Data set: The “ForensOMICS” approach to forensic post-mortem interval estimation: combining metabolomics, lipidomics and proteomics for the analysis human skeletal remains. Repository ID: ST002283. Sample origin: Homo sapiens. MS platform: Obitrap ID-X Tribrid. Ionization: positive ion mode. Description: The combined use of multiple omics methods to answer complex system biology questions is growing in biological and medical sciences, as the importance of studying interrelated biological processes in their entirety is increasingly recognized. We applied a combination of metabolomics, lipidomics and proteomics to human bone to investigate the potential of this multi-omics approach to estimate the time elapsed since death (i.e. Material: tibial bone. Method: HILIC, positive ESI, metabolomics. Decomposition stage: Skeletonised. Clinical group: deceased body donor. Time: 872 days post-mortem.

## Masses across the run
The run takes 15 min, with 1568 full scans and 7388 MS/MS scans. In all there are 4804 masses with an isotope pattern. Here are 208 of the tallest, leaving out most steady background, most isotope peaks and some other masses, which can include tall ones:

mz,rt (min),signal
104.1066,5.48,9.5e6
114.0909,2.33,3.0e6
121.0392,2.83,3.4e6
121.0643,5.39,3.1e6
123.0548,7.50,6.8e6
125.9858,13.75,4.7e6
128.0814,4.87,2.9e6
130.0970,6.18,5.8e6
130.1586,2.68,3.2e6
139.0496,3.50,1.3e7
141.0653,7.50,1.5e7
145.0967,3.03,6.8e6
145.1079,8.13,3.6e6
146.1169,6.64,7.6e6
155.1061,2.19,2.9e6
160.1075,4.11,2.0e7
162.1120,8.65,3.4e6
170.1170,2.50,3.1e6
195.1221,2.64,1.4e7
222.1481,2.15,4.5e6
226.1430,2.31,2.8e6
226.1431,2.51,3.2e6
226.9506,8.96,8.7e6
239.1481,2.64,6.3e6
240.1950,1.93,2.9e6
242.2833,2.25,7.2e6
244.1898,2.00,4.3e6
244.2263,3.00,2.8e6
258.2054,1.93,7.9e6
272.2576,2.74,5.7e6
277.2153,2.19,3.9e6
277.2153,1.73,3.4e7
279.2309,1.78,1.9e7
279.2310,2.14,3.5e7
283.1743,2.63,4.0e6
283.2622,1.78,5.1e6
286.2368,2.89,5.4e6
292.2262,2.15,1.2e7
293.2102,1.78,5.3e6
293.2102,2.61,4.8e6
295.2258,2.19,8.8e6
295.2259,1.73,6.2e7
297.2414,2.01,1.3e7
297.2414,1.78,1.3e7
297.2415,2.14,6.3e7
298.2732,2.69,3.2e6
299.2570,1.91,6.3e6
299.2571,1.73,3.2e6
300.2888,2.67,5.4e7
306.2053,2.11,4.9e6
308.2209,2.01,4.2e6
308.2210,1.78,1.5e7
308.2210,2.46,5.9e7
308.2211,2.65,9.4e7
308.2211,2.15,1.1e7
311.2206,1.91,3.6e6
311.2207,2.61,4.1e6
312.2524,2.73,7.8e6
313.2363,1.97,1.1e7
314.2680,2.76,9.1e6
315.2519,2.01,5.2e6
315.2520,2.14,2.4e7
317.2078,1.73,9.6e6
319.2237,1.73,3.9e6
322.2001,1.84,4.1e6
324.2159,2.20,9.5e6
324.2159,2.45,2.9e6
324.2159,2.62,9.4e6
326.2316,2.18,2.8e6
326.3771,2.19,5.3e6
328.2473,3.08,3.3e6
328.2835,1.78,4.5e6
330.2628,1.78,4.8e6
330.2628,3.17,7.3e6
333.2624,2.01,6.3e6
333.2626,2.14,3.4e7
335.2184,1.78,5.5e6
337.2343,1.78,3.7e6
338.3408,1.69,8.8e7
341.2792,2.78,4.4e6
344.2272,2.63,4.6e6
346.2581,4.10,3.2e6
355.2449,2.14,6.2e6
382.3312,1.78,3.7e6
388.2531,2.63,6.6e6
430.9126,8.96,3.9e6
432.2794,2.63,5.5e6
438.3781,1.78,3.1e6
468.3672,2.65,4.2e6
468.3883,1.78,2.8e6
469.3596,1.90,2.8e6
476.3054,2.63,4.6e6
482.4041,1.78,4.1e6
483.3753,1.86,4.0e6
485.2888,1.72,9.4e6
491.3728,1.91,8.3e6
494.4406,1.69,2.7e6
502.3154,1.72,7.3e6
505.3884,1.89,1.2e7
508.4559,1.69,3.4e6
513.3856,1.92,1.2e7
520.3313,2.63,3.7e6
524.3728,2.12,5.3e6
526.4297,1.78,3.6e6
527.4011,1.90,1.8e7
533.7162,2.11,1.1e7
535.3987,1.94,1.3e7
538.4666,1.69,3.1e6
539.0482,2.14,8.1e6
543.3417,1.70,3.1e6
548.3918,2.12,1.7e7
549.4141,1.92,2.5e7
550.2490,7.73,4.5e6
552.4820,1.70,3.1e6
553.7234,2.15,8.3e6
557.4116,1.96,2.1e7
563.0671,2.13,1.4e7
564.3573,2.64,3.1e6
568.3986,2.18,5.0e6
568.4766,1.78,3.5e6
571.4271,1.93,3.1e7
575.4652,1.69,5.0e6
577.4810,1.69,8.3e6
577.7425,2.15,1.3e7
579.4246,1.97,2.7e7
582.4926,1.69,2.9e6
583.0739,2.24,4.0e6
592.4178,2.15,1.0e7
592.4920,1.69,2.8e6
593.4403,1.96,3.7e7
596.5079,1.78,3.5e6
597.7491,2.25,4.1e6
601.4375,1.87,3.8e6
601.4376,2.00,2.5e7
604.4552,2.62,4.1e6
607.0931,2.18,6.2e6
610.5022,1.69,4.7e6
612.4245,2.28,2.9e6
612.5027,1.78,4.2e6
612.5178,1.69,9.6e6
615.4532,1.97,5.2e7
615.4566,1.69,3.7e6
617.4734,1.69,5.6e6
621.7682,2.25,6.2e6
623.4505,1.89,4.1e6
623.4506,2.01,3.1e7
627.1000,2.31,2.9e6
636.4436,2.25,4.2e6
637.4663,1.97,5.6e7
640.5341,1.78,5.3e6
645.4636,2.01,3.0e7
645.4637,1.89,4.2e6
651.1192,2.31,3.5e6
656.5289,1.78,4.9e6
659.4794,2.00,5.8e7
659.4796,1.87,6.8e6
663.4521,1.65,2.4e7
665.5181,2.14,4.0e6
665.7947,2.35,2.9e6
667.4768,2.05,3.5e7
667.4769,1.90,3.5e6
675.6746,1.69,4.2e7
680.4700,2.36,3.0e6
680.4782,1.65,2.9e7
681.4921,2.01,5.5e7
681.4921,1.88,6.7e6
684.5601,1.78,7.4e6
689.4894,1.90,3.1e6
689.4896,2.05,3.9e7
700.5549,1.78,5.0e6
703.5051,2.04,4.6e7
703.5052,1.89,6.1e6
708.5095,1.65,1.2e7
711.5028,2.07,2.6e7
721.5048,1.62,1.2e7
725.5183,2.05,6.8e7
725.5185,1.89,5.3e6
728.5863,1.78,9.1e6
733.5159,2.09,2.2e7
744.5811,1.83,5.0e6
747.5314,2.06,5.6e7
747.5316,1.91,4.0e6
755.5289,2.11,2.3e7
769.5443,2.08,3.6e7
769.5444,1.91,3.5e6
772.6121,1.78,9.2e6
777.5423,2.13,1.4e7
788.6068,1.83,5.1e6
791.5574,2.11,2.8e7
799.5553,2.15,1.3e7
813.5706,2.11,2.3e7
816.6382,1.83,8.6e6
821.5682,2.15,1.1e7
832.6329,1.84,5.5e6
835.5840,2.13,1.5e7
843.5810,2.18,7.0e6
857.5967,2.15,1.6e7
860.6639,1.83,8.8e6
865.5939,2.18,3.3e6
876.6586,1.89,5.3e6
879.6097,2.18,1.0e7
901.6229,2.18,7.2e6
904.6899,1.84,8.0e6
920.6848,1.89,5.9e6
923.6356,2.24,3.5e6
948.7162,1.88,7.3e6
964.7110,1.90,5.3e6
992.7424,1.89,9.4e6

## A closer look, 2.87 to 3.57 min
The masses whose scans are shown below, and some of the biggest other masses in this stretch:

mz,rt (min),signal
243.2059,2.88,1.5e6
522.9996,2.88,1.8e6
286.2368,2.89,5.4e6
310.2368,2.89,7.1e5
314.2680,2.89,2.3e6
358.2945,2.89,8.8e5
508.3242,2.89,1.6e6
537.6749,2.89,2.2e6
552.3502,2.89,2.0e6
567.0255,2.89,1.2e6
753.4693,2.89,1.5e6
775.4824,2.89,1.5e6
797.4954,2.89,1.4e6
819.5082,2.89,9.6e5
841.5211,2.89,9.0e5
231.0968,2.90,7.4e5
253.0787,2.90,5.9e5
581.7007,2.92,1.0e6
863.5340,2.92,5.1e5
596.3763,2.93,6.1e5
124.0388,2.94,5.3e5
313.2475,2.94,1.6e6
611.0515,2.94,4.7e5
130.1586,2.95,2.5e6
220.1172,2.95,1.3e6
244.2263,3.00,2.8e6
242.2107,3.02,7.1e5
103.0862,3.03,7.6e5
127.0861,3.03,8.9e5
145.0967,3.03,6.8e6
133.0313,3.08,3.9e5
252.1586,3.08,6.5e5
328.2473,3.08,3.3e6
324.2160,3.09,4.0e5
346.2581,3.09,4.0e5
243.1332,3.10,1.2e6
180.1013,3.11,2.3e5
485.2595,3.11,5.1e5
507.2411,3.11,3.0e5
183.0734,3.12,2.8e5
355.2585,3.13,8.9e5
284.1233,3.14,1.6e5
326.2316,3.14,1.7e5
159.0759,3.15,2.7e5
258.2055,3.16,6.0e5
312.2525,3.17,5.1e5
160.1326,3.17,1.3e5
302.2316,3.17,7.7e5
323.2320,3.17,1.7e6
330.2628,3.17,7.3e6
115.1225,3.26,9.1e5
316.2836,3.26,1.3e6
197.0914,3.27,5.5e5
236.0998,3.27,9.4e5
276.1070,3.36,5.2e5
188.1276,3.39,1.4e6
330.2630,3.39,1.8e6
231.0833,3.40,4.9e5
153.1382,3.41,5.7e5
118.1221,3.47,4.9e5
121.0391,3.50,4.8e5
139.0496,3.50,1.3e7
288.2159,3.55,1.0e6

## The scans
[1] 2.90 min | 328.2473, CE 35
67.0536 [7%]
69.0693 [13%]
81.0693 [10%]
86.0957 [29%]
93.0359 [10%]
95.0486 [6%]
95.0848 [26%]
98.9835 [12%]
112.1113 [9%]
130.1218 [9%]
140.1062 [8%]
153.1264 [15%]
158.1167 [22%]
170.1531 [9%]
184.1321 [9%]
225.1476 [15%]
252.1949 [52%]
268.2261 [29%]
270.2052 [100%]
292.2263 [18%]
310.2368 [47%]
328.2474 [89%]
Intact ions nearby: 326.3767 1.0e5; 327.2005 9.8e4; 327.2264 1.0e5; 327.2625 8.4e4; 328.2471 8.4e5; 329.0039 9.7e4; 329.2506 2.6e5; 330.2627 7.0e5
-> Composition C18H34NO4+; not identified further.
Assigned peaks:
  67.0536 = C5H7+
  69.0693 = C5H9+
  81.0693 = C6H9+
  86.0957 = C5H12N+
  95.0486 = C6H7O+
  95.0848 = C7H11+
  112.1113 = C7H14N+
  130.1218 = C7H16NO+
  140.1062 = C8H14NO+
  153.1264 = C10H17O+
  158.1167 = C8H16NO2+
  170.1531 = C10H20NO+
  184.1321 = C10H18NO2+
  225.1476 = C13H21O3+
  252.1949 = C15H26NO2+ (C3H8O2 lost)
  268.2261 = C16H30NO2+ (C2H4O2 lost)
  270.2052 = C15H28NO3+ (C3H6O lost)
  292.2263 = C18H30NO2+ (2 H2O lost)
  310.2368 = C18H32NO3+ (H2O lost)
  328.2474 = precursor

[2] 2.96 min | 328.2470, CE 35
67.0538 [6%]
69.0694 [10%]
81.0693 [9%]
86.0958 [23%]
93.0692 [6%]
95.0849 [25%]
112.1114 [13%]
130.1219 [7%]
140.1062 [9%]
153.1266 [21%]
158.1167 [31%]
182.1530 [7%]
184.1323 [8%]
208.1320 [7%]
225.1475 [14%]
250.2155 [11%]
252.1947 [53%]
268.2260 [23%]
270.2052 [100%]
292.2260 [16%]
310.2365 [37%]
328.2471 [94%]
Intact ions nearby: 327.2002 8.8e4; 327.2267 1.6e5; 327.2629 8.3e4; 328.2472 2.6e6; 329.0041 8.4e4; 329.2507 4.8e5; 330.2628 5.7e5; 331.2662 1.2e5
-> Composition C18H34NO4+; not identified further.
Assigned peaks:
  67.0538 = C5H7+
  69.0694 = C5H9+
  81.0693 = C6H9+
  86.0958 = C5H12N+
  93.0692 = C7H9+
  95.0849 = C7H11+
  112.1114 = C7H14N+
  130.1219 = C7H16NO+
  140.1062 = C8H14NO+
  153.1266 = C10H17O+
  158.1167 = C8H16NO2+
  182.1530 = C11H20NO+
  184.1323 = C10H18NO2+
  225.1475 = C13H21O3+
  250.2155 = C16H28NO+ (C2H6O3 lost)
  252.1947 = C15H26NO2+ (C3H8O2 lost)
  268.2260 = C16H30NO2+ (C2H4O2 lost)
  270.2052 = C15H28NO3+ (C3H6O lost)
  292.2260 = C18H30NO2+ (2 H2O lost)
  310.2365 = C18H32NO3+ (H2O lost)
  328.2471 = precursor

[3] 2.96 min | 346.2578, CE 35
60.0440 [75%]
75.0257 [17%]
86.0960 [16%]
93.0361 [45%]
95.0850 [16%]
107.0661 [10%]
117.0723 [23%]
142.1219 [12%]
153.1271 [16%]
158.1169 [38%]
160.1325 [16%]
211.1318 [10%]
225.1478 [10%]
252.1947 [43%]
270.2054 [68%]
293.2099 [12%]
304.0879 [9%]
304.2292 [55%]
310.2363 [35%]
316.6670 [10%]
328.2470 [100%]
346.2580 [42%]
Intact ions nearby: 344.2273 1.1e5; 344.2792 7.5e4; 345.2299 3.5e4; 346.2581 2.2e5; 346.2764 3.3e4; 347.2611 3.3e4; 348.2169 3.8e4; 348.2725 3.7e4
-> C18H36NO5+; most likely C18H35NO5 as [M+H]+. No structure assigned.
Assigned peaks:
  60.0440 = C2H6NO+
  86.0960 = C5H12N+
  95.0850 = C7H11+
  142.1219 = C8H16NO+
  153.1271 = C10H17O+
  158.1169 = C8H16NO2+
  160.1325 = C8H18NO2+
  252.1947 = C15H26NO2+
  270.2054 = C15H28NO3+ (C3H8O2 lost)
  293.2099 = C18H29O3+ (2 H2O + NH3 lost)
  310.2363 = C18H32NO3+ (2 H2O lost)
  328.2470 = C18H34NO4+ (H2O lost)
  346.2580 = precursor

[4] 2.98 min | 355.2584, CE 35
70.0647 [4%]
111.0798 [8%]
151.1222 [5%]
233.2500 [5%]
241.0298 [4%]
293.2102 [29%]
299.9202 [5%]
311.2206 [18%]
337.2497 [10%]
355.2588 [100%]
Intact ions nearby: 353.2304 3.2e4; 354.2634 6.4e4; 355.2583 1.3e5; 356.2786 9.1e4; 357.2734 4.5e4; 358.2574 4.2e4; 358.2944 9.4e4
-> Best ion formula, uncertain: C19H35N2O4+.
Assigned peaks:
  70.0647 = C4H8N+
  111.0798 = C7H11O+
  151.1222 = C9H15N2+
  293.2102 = C18H29O3+ (CH6N2O lost)
  311.2206 = C18H31O4+ (CH4N2 lost)
  355.2588 = precursor

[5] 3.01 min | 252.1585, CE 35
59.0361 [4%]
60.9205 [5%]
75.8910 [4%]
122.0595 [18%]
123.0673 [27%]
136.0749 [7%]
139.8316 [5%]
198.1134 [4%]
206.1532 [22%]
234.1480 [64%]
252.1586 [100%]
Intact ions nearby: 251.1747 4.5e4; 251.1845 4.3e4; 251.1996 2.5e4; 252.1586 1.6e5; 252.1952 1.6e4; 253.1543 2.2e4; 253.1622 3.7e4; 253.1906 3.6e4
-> C14H22NO3+; most likely C14H21NO3 as [M+H]+. No structure assigned.
Assigned peaks:
  122.0595 = C7H8NO+
  123.0673 = C7H9NO+•
  136.0749 = C8H10NO+
  206.1532 = C13H20NO+ (CH2O2 lost)
  234.1480 = C14H20NO2+ (H2O lost)
  252.1586 = precursor

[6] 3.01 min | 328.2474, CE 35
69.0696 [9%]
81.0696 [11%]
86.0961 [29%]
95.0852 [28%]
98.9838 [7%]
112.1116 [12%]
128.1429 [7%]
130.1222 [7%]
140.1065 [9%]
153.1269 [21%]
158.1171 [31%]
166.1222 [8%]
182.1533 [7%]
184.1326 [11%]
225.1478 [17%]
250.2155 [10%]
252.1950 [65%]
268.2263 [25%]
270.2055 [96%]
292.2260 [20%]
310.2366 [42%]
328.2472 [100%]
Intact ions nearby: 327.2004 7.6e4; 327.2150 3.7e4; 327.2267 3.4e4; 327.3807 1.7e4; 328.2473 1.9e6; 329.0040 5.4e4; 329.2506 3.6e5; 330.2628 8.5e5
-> Composition C18H34NO4+; not identified further.
Assigned peaks:
  69.0696 = C5H9+
  81.0696 = C6H9+
  86.0961 = C5H12N+
  95.0852 = C7H11+
  112.1116 = C7H14N+
  128.1429 = C8H18N+
  130.1222 = C7H16NO+
  140.1065 = C8H14NO+
  153.1269 = C10H17O+
  158.1171 = C8H16NO2+
  166.1222 = C10H16NO+
  182.1533 = C11H20NO+
  184.1326 = C10H18NO2+
  225.1478 = C13H21O3+
  250.2155 = C16H28NO+ (C2H6O3 lost)
  252.1950 = C15H26NO2+ (C3H8O2 lost)
  268.2263 = C16H30NO2+ (C2H4O2 lost)
  270.2055 = C15H28NO3+ (C3H6O lost)
  292.2260 = C18H30NO2+ (2 H2O lost)
  310.2366 = C18H32NO3+ (H2O lost)
  328.2472 = precursor

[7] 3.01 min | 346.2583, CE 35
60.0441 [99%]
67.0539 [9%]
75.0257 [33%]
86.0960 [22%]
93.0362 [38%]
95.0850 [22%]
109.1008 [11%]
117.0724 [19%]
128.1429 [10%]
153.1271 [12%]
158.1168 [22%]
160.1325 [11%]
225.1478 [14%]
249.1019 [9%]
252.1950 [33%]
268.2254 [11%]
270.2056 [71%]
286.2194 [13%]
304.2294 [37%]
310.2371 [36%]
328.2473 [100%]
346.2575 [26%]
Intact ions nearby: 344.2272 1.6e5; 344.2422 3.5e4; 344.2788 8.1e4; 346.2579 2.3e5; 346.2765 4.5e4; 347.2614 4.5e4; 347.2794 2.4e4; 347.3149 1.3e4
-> C18H36NO5+; most likely C18H35NO5 as [M+H]+. No structure assigned.
Assigned peaks:
  60.0441 = C2H6NO+
  67.0539 = C5H7+
  86.0960 = C5H12N+
  95.0850 = C7H11+
  109.1008 = C8H13+
  128.1429 = C8H18N+
  153.1271 = C10H17O+
  158.1168 = C8H16NO2+
  160.1325 = C8H18NO2+
  252.1950 = C15H26NO2+
  268.2254 = C16H30NO2+ (C2H6O3 lost)
  270.2056 = C15H28NO3+ (C3H8O2 lost)
  310.2371 = C18H32NO3+ (2 H2O lost)
  328.2473 = C18H34NO4+ (H2O lost)
  346.2575 = precursor

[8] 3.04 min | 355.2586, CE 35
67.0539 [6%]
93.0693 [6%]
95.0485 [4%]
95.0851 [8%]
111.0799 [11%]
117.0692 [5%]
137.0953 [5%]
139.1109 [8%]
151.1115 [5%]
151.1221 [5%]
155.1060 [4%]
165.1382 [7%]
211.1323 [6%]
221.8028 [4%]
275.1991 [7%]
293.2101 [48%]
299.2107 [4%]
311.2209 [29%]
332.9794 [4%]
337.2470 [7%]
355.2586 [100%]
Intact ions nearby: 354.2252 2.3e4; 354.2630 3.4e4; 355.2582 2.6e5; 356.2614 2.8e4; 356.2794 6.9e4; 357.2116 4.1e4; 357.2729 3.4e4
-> Tentative formulas, best first: C19H35N2O4+, score 0.89. Top candidate: [M+H]+ of C19H34N2O4. Assuming C19H35N2O4+: assigned product ions: 337.2470 C19H33N2O3+, 311.2209 C18H31O4+, 293.2101 C18H29O3+, 275.1991 C18H27O2+, 211.1323 C12H19O3+, 165.1382 C10H17N2+, 155.1060 C9H15O2+, 151.1221 C9H15N2+, 151.1115 C10H15O+, 139.1109 C9H15O+, 137.0953 C9H13O+, 117.0692 C9H9+, 111.0799 C7H11O+, 95.0851 C7H11+, 95.0485 C6H7O+, 93.0693 C7H9+, 67.0539 C5H7+. Mass differences fit H2O to 337.2470.

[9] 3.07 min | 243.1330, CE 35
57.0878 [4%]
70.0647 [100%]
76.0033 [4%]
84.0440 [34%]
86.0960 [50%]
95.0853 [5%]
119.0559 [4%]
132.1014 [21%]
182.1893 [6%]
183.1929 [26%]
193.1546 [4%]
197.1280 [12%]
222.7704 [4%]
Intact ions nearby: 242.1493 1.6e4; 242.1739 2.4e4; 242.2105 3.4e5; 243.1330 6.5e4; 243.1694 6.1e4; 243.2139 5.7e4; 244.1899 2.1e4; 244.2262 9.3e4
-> C11H19N2O4+; most likely C11H18N2O4 as [M+H]+. No structure assigned. Likely class: Carboxylic acids and derivatives. This scan alone may not settle the call. The spectrum may be mixed.
Assigned peaks:
  70.0647 = C4H8N+
  84.0440 = C4H6NO+
  86.0960 = C5H12N+
  95.0853 = C7H11+
  132.1014 = C6H14NO2+
  197.1280 = C10H17N2O2+ (CH2O2 lost)

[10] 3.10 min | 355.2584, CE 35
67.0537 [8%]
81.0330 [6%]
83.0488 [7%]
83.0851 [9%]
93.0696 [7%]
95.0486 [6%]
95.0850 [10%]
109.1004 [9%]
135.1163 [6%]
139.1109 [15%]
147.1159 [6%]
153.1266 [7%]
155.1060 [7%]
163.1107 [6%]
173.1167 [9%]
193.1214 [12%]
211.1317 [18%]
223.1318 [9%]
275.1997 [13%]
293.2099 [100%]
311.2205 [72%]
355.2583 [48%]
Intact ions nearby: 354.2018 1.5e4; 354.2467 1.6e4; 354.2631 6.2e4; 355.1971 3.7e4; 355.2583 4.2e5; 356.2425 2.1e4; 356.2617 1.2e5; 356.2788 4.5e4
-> Not annotated.

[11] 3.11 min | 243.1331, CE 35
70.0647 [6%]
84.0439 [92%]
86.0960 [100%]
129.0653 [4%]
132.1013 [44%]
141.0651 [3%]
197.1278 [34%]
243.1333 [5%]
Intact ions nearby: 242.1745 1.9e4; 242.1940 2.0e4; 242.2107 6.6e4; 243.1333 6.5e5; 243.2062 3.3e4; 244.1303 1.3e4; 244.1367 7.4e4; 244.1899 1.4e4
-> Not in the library, but it fragments like Pyroglutamylvaline (CC(C)C(NC(=O)C1CCC(=O)N1)C(=O)O) offset by +14.0157 = +CH2. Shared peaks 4, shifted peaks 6. That gives C11H18N2O4 ([M+H]+). Probably one more CH2 (methylated form or homolog); the site is not known. The link is tentative.
Assigned peaks:
  70.0647 = C4H8N+
  84.0439 = C4H6NO+
  86.0960 = C5H12N+
  129.0653 = C5H9N2O2+
  132.1013 = C6H14NO2+
  197.1278 = C10H17N2O2+ (CH2O2 lost)
  243.1333 = precursor

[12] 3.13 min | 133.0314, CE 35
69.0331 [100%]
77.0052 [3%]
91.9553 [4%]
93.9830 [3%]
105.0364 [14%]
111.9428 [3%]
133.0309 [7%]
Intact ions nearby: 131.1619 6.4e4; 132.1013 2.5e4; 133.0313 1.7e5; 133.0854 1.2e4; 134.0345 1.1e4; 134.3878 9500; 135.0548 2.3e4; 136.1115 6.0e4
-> Best ion formula, uncertain: C5H9O2S+.
Candidates for C5H8O2S [M+H]+, with the chance of each:
  methylsulfanyl 2-methylprop-2-enoate, C=C(C)C(=O)OSC, p=0.21
  not listed, p=0.79
Assigned peaks:
  69.0331 = C4H5O+ (CH4OS lost)
  105.0364 = C4H9OS+ (CO lost)
  133.0309 = precursor

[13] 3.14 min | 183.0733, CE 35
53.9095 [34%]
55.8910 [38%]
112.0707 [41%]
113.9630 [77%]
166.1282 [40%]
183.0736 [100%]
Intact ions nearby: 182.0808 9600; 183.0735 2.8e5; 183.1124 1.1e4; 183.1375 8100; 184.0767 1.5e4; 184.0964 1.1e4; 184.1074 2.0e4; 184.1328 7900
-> Composition C6H12N2NaO3+; not identified further. This ion alone may not settle the call. Much of the strong signal is not assigned to this ion.

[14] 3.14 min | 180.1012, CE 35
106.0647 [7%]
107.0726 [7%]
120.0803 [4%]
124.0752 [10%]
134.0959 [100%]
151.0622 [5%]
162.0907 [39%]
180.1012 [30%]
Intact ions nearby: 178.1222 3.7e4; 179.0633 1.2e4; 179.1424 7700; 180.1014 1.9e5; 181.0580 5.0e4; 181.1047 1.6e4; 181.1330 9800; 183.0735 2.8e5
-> C10H14NO2+; most likely C10H13NO2 as [M+H]+. No structure assigned.
Candidates for C10H13NO2 [M+H]+, with the chance of each:
  N-Methylphenylalanine, CNC(Cc1ccccc1)C(=O)O, p=0.06
  fusaric acid, CCCCc1ccc(C(=O)O)nc1, p=0.04
  not listed, p=0.90
Assigned peaks:
  106.0647 = C7H8N+ (C3H6O2 lost)
  124.0752 = C7H10NO+ (C3H4O lost)
  134.0959 = C9H12N+ (CH2O2 lost)
  162.0907 = C10H12NO+ (H2O lost)
  180.1012 = precursor

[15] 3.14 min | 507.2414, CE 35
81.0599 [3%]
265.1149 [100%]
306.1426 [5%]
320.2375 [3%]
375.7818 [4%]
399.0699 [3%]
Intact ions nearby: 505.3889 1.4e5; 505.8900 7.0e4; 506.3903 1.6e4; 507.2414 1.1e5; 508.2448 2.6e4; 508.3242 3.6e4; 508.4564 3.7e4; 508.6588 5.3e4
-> Appears at about the same time as scan 9, and the two masses fit one molecule, C11H18N2O4, as [M+H]+ there and [2M+Na]+ here. That would make the ion C22H36N4NaO8+.
Assigned peaks:
  265.1149 = C11H18N2NaO4+
  306.1426 = C15H20N3O4+

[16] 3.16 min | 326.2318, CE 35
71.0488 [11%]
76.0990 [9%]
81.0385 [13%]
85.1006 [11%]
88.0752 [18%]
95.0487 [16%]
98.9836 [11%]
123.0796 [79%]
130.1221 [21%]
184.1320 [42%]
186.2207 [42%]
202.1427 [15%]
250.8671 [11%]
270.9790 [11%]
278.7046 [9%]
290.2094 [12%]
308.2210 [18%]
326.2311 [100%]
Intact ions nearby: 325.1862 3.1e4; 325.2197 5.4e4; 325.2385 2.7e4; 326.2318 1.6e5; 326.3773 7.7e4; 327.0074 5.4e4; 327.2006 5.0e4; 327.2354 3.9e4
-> Best ion formula, uncertain: C18H32NO4+.
Candidates for C18H31NO4 [M+H]+, with the chance of each:
  O=C1CCCC=C1CCCCCCCC1NC(CO)C(O)C1O, p=0.16
  CC1CC2OC(=O)C(CN(C)CCO)C2CC2(C)C(O)CCC12, p=0.06
  Bisoprolol, CC(C)NCC(O)COc1ccc(COCCOC(C)C)cc1, p=0.04
  not listed, p=0.74
Assigned peaks:
  71.0488 = C4H7O+
  85.1006 = C6H13+
  88.0752 = C4H10NO+
  95.0487 = C6H7O+
  123.0796 = C8H11O+
  130.1221 = C7H16NO+
  184.1320 = C10H18NO2+
  186.2207 = C12H28N+
  202.1427 = C10H20NO3+
  290.2094 = C18H28NO2+ (2 H2O lost)
  308.2210 = C18H30NO3+ (H2O lost)
  326.2311 = precursor

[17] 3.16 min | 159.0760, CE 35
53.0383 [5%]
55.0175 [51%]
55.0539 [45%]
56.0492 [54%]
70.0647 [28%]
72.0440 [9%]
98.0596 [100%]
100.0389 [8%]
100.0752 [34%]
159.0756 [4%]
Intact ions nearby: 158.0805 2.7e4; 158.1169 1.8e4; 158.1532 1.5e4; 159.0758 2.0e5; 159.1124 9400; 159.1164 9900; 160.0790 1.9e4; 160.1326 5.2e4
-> Composition C6H11N2O3+; not identified further.
Candidates for C6H10N2O3 [M+H]+, with the chance of each:
  (5-oxopyrrolidin-2-yl)methylcarbamic acid, O=C(O)NCC1CCC(=O)N1, p=0.08
  3-(2-oxo-1,3-oxazolidin-5-yl)propanamide, NC(=O)CCC1CNC(=O)O1, p=0.05
  (6-oxopiperidin-3-yl)carbamic acid, O=C(O)NC1CCC(=O)NC1, p=0.03
  not listed, p=0.84
Assigned peaks:
  53.0383 = C4H5+
  55.0175 = C3H3O+
  55.0539 = C4H7+
  56.0492 = C3H6N+
  70.0647 = C4H8N+ (C2H3NO3 lost)
  72.0440 = C3H6NO+ (C3H5NO2 lost)
  98.0596 = C5H8NO+ (CH3NO2 lost)
  100.0389 = C4H6NO2+ (C2H5NO lost)
  100.0752 = C5H10NO+ (CHNO2 lost)
  159.0756 = precursor

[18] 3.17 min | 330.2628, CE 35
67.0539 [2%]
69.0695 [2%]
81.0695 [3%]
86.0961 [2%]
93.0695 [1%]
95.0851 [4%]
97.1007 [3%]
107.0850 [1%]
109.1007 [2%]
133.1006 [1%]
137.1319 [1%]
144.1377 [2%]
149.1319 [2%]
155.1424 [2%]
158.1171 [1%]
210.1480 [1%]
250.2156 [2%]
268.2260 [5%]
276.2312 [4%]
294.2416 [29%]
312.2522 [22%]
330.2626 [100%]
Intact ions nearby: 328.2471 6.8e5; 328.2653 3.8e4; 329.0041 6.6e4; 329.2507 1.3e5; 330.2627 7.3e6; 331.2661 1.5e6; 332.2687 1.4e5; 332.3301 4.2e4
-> C18H36NO4+; most likely C18H35NO4 as [M+H]+. No structure assigned.
Assigned peaks:
  67.0539 = C5H7+
  69.0695 = C5H9+
  81.0695 = C6H9+
  86.0961 = C5H12N+
  93.0695 = C7H9+
  95.0851 = C7H11+
  97.1007 = C7H13+
  109.1007 = C8H13+
  144.1377 = C8H18NO+
  149.1319 = C11H17+
  155.1424 = C10H19O+
  250.2156 = C16H28NO+
  268.2260 = C16H30NO2+ (C2H6O2 lost)
  276.2312 = C18H30NO+ (3 H2O lost)
  294.2416 = C18H32NO2+ (2 H2O lost)
  312.2522 = C18H34NO3+ (H2O lost)
  330.2626 = precursor

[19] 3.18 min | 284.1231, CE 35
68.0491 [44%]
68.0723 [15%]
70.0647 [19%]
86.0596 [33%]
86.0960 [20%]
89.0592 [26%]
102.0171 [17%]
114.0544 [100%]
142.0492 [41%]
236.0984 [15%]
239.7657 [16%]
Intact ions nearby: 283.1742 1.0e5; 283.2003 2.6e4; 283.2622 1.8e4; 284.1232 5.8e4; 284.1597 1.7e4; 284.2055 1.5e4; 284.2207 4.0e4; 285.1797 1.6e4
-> C12H18N3O5+; most likely C12H17N3O5 as [M+H]+. No structure assigned. Likely class: Carboxylic acids and derivatives. The spectrum may be mixed.
Candidates for C12H17N3O5 [M+H]+, with the chance of each:
  O=CN1CC(O)CC1C(=O)NCC(=O)N1CCCC1=O (in silico), p=0.08
  O=C1NCC(=O)N2CC(O)CC2C(=O)N2CC(O)CC12 (in silico), p=0.03
  not listed, p=0.89
Assigned peaks:
  68.0491 = C4H6N+
  70.0647 = C4H8N+
  86.0596 = C4H8NO+
  86.0960 = C5H12N+
  89.0592 = C4H9O2+
  102.0171 = C3H4NO3+
  114.0544 = C5H8NO2+
  142.0492 = C6H8NO3+

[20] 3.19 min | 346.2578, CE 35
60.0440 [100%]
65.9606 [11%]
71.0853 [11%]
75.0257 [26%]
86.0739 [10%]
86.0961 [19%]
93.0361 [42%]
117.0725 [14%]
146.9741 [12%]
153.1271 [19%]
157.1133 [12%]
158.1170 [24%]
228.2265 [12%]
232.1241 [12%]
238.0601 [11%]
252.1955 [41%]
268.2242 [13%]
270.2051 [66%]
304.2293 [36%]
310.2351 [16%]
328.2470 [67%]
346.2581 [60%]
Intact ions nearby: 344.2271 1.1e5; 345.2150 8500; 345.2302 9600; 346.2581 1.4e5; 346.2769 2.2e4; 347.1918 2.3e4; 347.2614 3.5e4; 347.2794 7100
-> C18H36NO5+; most likely C18H35NO5 as [M+H]+. No structure assigned.
Assigned peaks:
  60.0440 = C2H6NO+
  71.0853 = C5H11+
  86.0961 = C5H12N+
  153.1271 = C10H17O+
  158.1170 = C8H16NO2+
  252.1955 = C15H26NO2+
  270.2051 = C15H28NO3+ (C3H8O2 lost)
  310.2351 = C18H32NO3+ (2 H2O lost)
  328.2470 = C18H34NO4+ (H2O lost)
  346.2581 = precursor

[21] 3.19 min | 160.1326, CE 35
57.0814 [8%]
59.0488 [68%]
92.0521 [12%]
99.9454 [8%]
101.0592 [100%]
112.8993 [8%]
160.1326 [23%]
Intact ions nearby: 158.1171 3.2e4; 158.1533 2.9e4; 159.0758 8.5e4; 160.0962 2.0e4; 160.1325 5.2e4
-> Composition C8H18NO2+; not identified further.
Assigned peaks:
  59.0488 = C3H7O+
  101.0592 = C5H9O2+ (C3H9N lost)
  160.1326 = precursor

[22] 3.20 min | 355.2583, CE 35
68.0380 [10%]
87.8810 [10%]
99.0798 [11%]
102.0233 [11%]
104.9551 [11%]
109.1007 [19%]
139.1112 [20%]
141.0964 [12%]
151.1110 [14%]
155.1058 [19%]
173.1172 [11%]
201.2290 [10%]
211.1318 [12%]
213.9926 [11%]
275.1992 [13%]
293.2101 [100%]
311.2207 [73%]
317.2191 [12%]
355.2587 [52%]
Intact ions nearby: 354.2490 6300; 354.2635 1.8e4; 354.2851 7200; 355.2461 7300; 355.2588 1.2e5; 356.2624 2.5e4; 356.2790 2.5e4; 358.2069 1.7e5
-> No annotation.

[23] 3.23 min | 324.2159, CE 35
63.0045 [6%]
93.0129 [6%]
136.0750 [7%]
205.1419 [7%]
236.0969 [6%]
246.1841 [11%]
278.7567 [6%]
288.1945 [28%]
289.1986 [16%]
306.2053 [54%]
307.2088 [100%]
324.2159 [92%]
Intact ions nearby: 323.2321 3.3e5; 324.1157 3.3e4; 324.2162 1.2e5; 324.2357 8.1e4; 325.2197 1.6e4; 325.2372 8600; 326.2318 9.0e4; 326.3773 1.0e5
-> C18H30NO4+; most likely C18H29NO4 as [M+H]+. No structure assigned.

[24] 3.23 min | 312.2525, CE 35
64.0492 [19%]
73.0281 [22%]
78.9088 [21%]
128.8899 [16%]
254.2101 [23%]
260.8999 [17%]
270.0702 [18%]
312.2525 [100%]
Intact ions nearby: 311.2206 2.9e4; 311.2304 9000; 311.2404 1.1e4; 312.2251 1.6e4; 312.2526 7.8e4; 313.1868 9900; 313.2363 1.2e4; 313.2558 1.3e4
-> Best ion formula, uncertain: C18H34NO3+.

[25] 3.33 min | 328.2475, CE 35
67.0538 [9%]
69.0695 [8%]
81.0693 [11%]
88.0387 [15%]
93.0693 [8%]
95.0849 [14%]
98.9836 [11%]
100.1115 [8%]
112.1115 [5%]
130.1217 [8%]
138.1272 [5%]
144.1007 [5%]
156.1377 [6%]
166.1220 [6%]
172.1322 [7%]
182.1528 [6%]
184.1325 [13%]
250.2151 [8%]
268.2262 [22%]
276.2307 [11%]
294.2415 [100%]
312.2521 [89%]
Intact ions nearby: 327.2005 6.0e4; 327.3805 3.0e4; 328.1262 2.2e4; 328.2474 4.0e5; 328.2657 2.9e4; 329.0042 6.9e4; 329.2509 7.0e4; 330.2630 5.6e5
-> Best ion formula, uncertain: C18H34NO4+.

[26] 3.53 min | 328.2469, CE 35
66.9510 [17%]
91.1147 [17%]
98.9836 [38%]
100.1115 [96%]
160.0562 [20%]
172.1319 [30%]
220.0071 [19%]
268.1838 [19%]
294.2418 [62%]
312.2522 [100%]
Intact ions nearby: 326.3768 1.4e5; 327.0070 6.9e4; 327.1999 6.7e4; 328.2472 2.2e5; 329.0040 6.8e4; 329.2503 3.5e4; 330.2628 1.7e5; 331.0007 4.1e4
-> Best ion formula, uncertain: C18H34NO4+.

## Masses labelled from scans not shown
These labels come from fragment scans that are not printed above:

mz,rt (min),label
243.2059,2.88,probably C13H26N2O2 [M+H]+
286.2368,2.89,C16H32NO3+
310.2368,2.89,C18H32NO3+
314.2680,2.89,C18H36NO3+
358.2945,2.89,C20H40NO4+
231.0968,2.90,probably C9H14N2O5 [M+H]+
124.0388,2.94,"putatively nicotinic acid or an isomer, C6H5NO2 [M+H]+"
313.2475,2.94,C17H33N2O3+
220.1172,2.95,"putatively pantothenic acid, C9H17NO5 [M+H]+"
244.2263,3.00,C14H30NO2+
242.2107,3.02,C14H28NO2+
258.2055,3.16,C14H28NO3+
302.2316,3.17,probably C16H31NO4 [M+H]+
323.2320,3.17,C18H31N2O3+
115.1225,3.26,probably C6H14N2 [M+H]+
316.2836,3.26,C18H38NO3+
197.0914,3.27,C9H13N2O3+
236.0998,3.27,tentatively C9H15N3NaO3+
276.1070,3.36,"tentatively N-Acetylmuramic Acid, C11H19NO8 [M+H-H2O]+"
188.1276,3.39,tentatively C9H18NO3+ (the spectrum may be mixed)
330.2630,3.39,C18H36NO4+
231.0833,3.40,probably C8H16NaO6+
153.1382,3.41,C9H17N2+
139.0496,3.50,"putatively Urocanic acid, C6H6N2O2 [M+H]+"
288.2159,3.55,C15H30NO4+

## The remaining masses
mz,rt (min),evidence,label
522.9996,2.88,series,"probably an ethoxylated polymer, in a series with steps of C2H4O"
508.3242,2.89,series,"probably an ethoxylated polymer, in a series with steps of C2H4O"
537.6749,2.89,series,"probably an ethoxylated polymer, in a series with steps of C2H4O"
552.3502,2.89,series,"probably an ethoxylated polymer, in a series with steps of C2H4O"
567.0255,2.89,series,"probably an ethoxylated polymer, in a series with steps of C2H4O"
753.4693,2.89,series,"probably an ethoxylated polymer, in a series with steps of C2H4O"
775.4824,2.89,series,"probably an ethoxylated polymer, in a series with steps of C2H4O"
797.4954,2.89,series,"probably an ethoxylated polymer, in a series with steps of C2H4O"
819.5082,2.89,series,"probably an ethoxylated polymer, in a series with steps of C2H4O"
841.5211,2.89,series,"probably an ethoxylated polymer, in a series with steps of C2H4O"
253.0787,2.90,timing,probably [M+Na]+ of the molecule that gives 231.0968 (C9H14N2O5)
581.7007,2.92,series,"probably an ethoxylated polymer, in a series with steps of C2H4O"
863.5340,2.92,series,"probably an ethoxylated polymer, in a series with steps of C2H4O"
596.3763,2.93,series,"probably an ethoxylated polymer, in a series with steps of C2H4O"
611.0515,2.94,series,"probably an ethoxylated polymer, in a series with steps of C2H4O"
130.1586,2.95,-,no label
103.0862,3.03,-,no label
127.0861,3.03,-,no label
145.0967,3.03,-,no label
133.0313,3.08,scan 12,tentatively C5H9O2S+
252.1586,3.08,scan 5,probably C14H21NO3 [M+H]+
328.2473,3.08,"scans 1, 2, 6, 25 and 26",C18H34NO4+
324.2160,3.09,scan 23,probably C18H29NO4 [M+H]+
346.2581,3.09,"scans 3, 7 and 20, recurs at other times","probably C18H35NO5 [M+H]+ (perhaps background, or a peak's tail)"
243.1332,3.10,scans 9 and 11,probably C11H18N2O4 [M+H]+ (the spectrum may be mixed)
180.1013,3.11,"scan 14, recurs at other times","probably C10H13NO2 [M+H]+ (perhaps background, or a peak's tail)"
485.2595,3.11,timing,probably [2M+H]+ of the molecule that gives 243.1332 (C11H18N2O4)
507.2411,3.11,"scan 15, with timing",probably [2M+Na]+ of the molecule that gives 243.1332 (C11H18N2O4)
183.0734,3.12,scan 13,probably C6H12N2NaO3+ (the spectrum may be mixed)
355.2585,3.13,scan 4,tentatively C19H35N2O4+
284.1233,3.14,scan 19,probably C12H17N3O5 [M+H]+ (the spectrum may be mixed)
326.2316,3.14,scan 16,tentatively C18H32NO4+
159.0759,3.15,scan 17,C6H11N2O3+
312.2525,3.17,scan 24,tentatively C18H34NO3+
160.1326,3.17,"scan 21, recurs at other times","C8H18NO2+ (perhaps background, or a peak's tail)"
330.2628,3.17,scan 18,probably C18H35NO4 [M+H]+
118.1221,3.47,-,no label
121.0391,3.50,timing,probably [M+H-H2O]+ of the molecule that gives 139.0496 (putatively Urocanic acid)

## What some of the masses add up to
- At 2.90 min, 2 masses probably come from one molecule, C9H14N2O5: 231.0968 [M+H]+ and 253.0787 [M+Na]+.
- At 3.10 min, 3 masses probably come from one molecule, C11H18N2O4: 243.1332 [M+H]+, 485.2595 [2M+H]+ and 507.2411 [2M+Na]+.
- At 3.50 min, 2 masses probably come from one molecule, putatively Urocanic acid (C6H6N2O2): 139.0496 [M+H]+ and 121.0391 [M+H-H2O]+.